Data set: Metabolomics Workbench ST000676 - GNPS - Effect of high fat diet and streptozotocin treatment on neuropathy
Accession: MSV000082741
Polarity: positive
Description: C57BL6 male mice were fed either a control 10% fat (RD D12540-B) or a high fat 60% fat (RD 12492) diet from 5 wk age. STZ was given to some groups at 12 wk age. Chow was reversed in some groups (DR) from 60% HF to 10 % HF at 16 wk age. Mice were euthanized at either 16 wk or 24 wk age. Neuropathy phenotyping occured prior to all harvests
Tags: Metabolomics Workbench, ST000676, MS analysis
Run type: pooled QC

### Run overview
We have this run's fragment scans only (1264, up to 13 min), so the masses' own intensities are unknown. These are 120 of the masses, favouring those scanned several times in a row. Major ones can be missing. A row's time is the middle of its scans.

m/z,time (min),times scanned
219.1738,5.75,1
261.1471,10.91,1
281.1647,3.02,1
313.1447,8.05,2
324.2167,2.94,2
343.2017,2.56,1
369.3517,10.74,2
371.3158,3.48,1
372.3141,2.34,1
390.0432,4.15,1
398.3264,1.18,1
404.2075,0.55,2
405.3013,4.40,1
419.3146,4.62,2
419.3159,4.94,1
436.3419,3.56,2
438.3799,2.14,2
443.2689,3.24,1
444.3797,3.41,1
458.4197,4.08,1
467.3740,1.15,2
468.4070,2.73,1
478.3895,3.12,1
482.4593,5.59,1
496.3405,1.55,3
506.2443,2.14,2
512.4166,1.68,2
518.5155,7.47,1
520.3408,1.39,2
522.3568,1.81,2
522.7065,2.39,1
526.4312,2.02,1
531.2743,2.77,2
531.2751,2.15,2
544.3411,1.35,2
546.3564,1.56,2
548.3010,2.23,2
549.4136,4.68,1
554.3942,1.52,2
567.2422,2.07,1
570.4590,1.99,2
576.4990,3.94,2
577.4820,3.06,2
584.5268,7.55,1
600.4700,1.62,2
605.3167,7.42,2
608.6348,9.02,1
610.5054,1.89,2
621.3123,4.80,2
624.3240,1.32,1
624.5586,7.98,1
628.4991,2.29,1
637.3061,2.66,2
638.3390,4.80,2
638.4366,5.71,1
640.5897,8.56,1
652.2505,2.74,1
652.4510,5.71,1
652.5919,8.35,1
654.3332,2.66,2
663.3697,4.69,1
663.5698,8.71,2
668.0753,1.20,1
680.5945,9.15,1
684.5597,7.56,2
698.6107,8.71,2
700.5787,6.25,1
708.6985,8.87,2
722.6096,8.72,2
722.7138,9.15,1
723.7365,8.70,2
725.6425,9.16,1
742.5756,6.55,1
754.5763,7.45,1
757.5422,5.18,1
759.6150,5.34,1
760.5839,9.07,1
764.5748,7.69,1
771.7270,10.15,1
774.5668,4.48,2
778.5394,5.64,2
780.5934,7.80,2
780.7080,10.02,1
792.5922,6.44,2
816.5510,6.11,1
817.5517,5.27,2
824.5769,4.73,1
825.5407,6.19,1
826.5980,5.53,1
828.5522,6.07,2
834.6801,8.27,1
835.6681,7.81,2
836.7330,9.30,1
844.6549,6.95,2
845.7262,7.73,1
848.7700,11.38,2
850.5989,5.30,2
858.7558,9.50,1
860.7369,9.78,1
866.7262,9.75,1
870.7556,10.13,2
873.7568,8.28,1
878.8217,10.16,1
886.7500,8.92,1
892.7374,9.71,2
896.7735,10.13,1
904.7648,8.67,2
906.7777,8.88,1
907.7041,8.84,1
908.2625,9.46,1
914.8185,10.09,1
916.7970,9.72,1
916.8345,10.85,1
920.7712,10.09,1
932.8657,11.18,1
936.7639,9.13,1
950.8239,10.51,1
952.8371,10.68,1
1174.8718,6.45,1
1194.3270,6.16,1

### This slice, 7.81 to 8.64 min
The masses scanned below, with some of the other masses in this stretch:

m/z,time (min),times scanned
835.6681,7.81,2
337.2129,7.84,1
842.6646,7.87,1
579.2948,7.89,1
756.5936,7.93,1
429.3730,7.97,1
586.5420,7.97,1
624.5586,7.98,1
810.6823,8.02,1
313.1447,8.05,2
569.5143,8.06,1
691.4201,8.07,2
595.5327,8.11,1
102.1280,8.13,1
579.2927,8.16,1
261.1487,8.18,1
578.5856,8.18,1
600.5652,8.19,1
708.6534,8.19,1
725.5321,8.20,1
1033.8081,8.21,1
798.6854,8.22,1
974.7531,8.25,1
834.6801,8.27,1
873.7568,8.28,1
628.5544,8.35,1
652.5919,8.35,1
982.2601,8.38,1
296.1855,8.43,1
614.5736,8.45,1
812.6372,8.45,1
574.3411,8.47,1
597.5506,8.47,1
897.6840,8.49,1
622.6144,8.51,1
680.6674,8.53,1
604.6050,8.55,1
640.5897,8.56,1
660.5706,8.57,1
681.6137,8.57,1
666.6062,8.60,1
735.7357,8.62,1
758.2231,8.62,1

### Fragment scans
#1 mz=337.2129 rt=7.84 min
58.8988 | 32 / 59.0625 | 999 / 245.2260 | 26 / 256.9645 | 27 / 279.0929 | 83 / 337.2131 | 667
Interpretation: Best ion formula, uncertain: C18H29N2O4+. Another ion of the same compound would help confirm this. Some main peaks are unassigned, so the spectrum may be mixed.

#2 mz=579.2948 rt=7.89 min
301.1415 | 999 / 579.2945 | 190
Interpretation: Ion formula C32H44NaO8+; adduct and structure open. A better scan would help confirm this. Estimated probability 0.97.
Peak formulas, by exact mass:
- 579.2945 C32H44NaO8+ (precursor)
- 301.1415 C16H22NaO4+

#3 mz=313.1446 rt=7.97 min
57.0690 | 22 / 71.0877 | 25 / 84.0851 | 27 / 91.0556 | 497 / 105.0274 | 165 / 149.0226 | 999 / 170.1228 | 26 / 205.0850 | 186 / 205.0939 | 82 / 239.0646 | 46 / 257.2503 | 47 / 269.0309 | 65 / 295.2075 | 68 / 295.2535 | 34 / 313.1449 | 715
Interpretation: [M+H]+ of C19H20O4; probably Benzyl butyl phthalate, CCCCOC(=O)c1ccccc1C(=O)OCc1ccccc1 or a near isomer. Estimated probability 0.80. Likely class: Benzene and substituted derivatives. A better scan would help confirm this.
Peak formulas, by exact mass:
- 313.1449 C19H21O4+ (precursor)
- 205.0850 C12H13O3+
- 149.0226 C8H5O3+

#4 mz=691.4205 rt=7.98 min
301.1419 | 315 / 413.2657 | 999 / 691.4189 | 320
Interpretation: Best ion formula, uncertain: C40H60NaO8+. Estimated probability 0.90.
Peak formulas, by exact mass:
- 691.4189 C40H60NaO8+ (precursor)
- 413.2657 C24H38NaO4+

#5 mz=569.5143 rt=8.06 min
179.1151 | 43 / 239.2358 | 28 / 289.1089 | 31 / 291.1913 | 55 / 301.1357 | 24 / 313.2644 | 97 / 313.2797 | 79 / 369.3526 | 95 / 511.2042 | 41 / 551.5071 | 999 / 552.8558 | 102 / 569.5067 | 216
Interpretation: Best ion formula, uncertain: C35H69O5+. Another ion of the same compound would help confirm this.

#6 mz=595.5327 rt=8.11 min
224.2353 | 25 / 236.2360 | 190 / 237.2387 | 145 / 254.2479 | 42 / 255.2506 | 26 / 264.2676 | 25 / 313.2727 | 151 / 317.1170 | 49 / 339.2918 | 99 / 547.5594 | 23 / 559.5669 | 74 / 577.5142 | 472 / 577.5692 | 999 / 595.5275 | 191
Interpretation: Best ion formula, uncertain: C37H71O5+. Some main peaks are unassigned, so the spectrum may be mixed.

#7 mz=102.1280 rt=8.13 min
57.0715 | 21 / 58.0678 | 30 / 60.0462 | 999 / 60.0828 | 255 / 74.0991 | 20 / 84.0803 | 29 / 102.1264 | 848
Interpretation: Best ion formula, uncertain: C6H16N+. Some main peaks are unassigned, so the spectrum may be mixed.

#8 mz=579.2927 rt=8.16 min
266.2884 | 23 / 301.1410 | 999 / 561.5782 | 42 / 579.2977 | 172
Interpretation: Best ion formula, uncertain: C32H44NaO8+. Estimated probability 0.76.
Peak formulas, by exact mass:
- 579.2977 C32H44NaO8+ (precursor)
- 301.1410 C16H22NaO4+

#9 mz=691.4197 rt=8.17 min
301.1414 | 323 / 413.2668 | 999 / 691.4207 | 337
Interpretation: Best ion formula, uncertain: C40H60NaO8+. Estimated probability 0.87.
Peak formulas, by exact mass:
- 691.4207 C40H60NaO8+ (precursor)
- 301.1414 C16H22NaO4+

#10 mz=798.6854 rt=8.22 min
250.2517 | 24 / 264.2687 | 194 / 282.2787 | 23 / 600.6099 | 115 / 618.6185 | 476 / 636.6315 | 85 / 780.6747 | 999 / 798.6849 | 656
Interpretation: Ion formula C47H92NO8+; adduct and structure open.

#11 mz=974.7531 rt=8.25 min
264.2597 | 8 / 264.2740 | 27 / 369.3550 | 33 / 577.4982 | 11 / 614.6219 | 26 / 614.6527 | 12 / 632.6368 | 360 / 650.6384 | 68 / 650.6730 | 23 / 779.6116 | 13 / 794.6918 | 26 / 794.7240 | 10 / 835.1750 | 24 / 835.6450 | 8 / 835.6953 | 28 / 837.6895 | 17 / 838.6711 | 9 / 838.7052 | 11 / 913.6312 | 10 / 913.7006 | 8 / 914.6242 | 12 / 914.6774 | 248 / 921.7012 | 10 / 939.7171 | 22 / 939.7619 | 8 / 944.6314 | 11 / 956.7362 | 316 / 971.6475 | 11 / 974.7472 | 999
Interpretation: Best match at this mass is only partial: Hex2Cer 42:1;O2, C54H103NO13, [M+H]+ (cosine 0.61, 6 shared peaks). Mass differences fit H2O to 956.7362.

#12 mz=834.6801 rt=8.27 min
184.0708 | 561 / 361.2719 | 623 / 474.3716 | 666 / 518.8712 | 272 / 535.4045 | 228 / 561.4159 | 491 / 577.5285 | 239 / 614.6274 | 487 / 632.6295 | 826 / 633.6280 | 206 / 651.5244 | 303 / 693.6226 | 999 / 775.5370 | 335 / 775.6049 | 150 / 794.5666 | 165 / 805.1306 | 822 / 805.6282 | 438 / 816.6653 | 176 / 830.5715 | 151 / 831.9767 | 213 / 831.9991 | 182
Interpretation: Mass differences fit H2O to 816.6653, C3H9N to 775.6049.

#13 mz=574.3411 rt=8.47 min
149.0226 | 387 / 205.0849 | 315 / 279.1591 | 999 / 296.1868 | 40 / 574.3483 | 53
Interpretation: [2M+NH4]+ of C16H22O4; a weak lead is Dibutyl phthalate, CCCCOC(=O)c1ccccc1C(=O)OCCCC or something close to it. Another ion of the same compound would help confirm this. Estimated probability 0.67.
Peak formulas, by exact mass:
- 296.1868 C16H26NO4+
- 279.1591 C16H23O4+
- 205.0849 C12H13O3+
- 149.0226 C8H5O3+

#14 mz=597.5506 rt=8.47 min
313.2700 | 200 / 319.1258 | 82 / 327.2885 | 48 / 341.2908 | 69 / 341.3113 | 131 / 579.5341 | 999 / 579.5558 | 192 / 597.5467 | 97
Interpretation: Reads as inorganic or metal-containing ion. Estimated probability 0.80.

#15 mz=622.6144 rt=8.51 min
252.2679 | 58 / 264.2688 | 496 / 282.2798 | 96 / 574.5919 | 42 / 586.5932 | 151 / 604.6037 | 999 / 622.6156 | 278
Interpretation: Fragments are those of a ceramide. Mass fits Cer 18:1;O2/22:0, C40H79NO3, as [M+H]+. Double-bond positions are not determined.
Peak formulas, by exact mass:
- 622.6156 C40H80NO3+ (precursor)
- 604.6037 C40H78NO2+
- 586.5932 C40H76NO+
- 574.5919 C39H76NO+
- 282.2798 C18H36NO+
- 264.2688 C18H34N+
- 252.2679 C17H34N+

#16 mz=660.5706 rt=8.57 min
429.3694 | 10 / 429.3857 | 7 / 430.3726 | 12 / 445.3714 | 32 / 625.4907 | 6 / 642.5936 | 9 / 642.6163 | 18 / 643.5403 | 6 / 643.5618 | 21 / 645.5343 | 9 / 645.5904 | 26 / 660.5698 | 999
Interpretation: Elutes with scan 15, and together they fit one molecule, C40H79NO3, as [M+H]+ there and [M+K]+ here. The ion is then C40H79KNO3+.

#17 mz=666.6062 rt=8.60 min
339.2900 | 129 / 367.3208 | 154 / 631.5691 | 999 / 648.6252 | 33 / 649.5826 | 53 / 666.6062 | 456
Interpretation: Best ion formula, uncertain: C41H80NO5+. A better scan would help confirm this.

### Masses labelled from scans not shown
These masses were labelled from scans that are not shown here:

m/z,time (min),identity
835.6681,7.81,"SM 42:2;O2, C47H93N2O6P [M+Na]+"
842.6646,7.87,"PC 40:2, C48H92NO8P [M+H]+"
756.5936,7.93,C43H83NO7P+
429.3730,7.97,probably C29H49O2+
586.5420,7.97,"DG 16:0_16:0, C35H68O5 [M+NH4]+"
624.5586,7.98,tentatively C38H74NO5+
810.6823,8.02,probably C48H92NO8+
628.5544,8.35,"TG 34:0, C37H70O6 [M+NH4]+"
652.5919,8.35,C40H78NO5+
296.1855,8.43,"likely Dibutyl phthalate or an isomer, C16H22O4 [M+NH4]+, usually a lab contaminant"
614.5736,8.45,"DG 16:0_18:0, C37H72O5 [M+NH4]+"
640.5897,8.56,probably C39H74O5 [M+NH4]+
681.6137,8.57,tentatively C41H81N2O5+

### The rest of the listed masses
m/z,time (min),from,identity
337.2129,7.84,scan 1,tentatively C18H29N2O4+ (the spectrum may be mixed)
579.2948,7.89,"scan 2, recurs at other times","probably C32H44NaO8+ (perhaps background, or a peak's tail)"
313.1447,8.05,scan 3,"likely Benzyl butyl phthalate or an isomer, C19H20O4 [M+H]+, usually a lab contaminant"
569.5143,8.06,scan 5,tentatively C35H69O5+
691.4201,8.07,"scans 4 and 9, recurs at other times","tentatively C40H60NaO8+ (perhaps background, or a peak's tail)"
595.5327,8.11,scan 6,tentatively C37H71O5+ (the spectrum may be mixed)
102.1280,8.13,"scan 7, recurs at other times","tentatively C6H16N+ (the spectrum may be mixed) (perhaps background, or a peak's tail)"
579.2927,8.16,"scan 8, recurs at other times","tentatively C32H44NaO8+ (perhaps background, or a peak's tail)"
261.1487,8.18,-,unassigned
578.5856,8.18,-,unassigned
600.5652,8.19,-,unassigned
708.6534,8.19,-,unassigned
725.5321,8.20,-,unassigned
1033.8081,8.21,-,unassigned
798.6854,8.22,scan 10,probably C47H92NO8+
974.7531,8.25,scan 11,unassigned
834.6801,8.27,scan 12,unassigned
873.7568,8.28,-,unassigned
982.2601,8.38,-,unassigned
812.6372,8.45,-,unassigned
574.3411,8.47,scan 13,"tentatively Dibutyl phthalate or an isomer, C16H22O4 [2M+NH4]+, usually a lab contaminant"
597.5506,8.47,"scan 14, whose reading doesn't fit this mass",unassigned
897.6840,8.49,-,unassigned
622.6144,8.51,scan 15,"Cer 18:1;O2/22:0, C40H79NO3 [M+H]+"
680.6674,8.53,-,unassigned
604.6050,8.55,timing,probably [M+H-H2O]+ of the molecule that gives 622.6144 (Cer 18:1;O2/22:0)
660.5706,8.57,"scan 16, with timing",probably [M+K]+ of the molecule that gives 622.6144 (Cer 18:1;O2/22:0)
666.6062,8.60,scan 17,tentatively C41H80NO5+
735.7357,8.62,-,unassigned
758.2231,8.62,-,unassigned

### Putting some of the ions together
- At 8.51 min, 3 masses probably come from one molecule, Cer 18:1;O2/22:0 (C40H79NO3): 622.6144 [M+H]+, 660.5706 [M+K]+ and 604.6050 [M+H-H2O]+.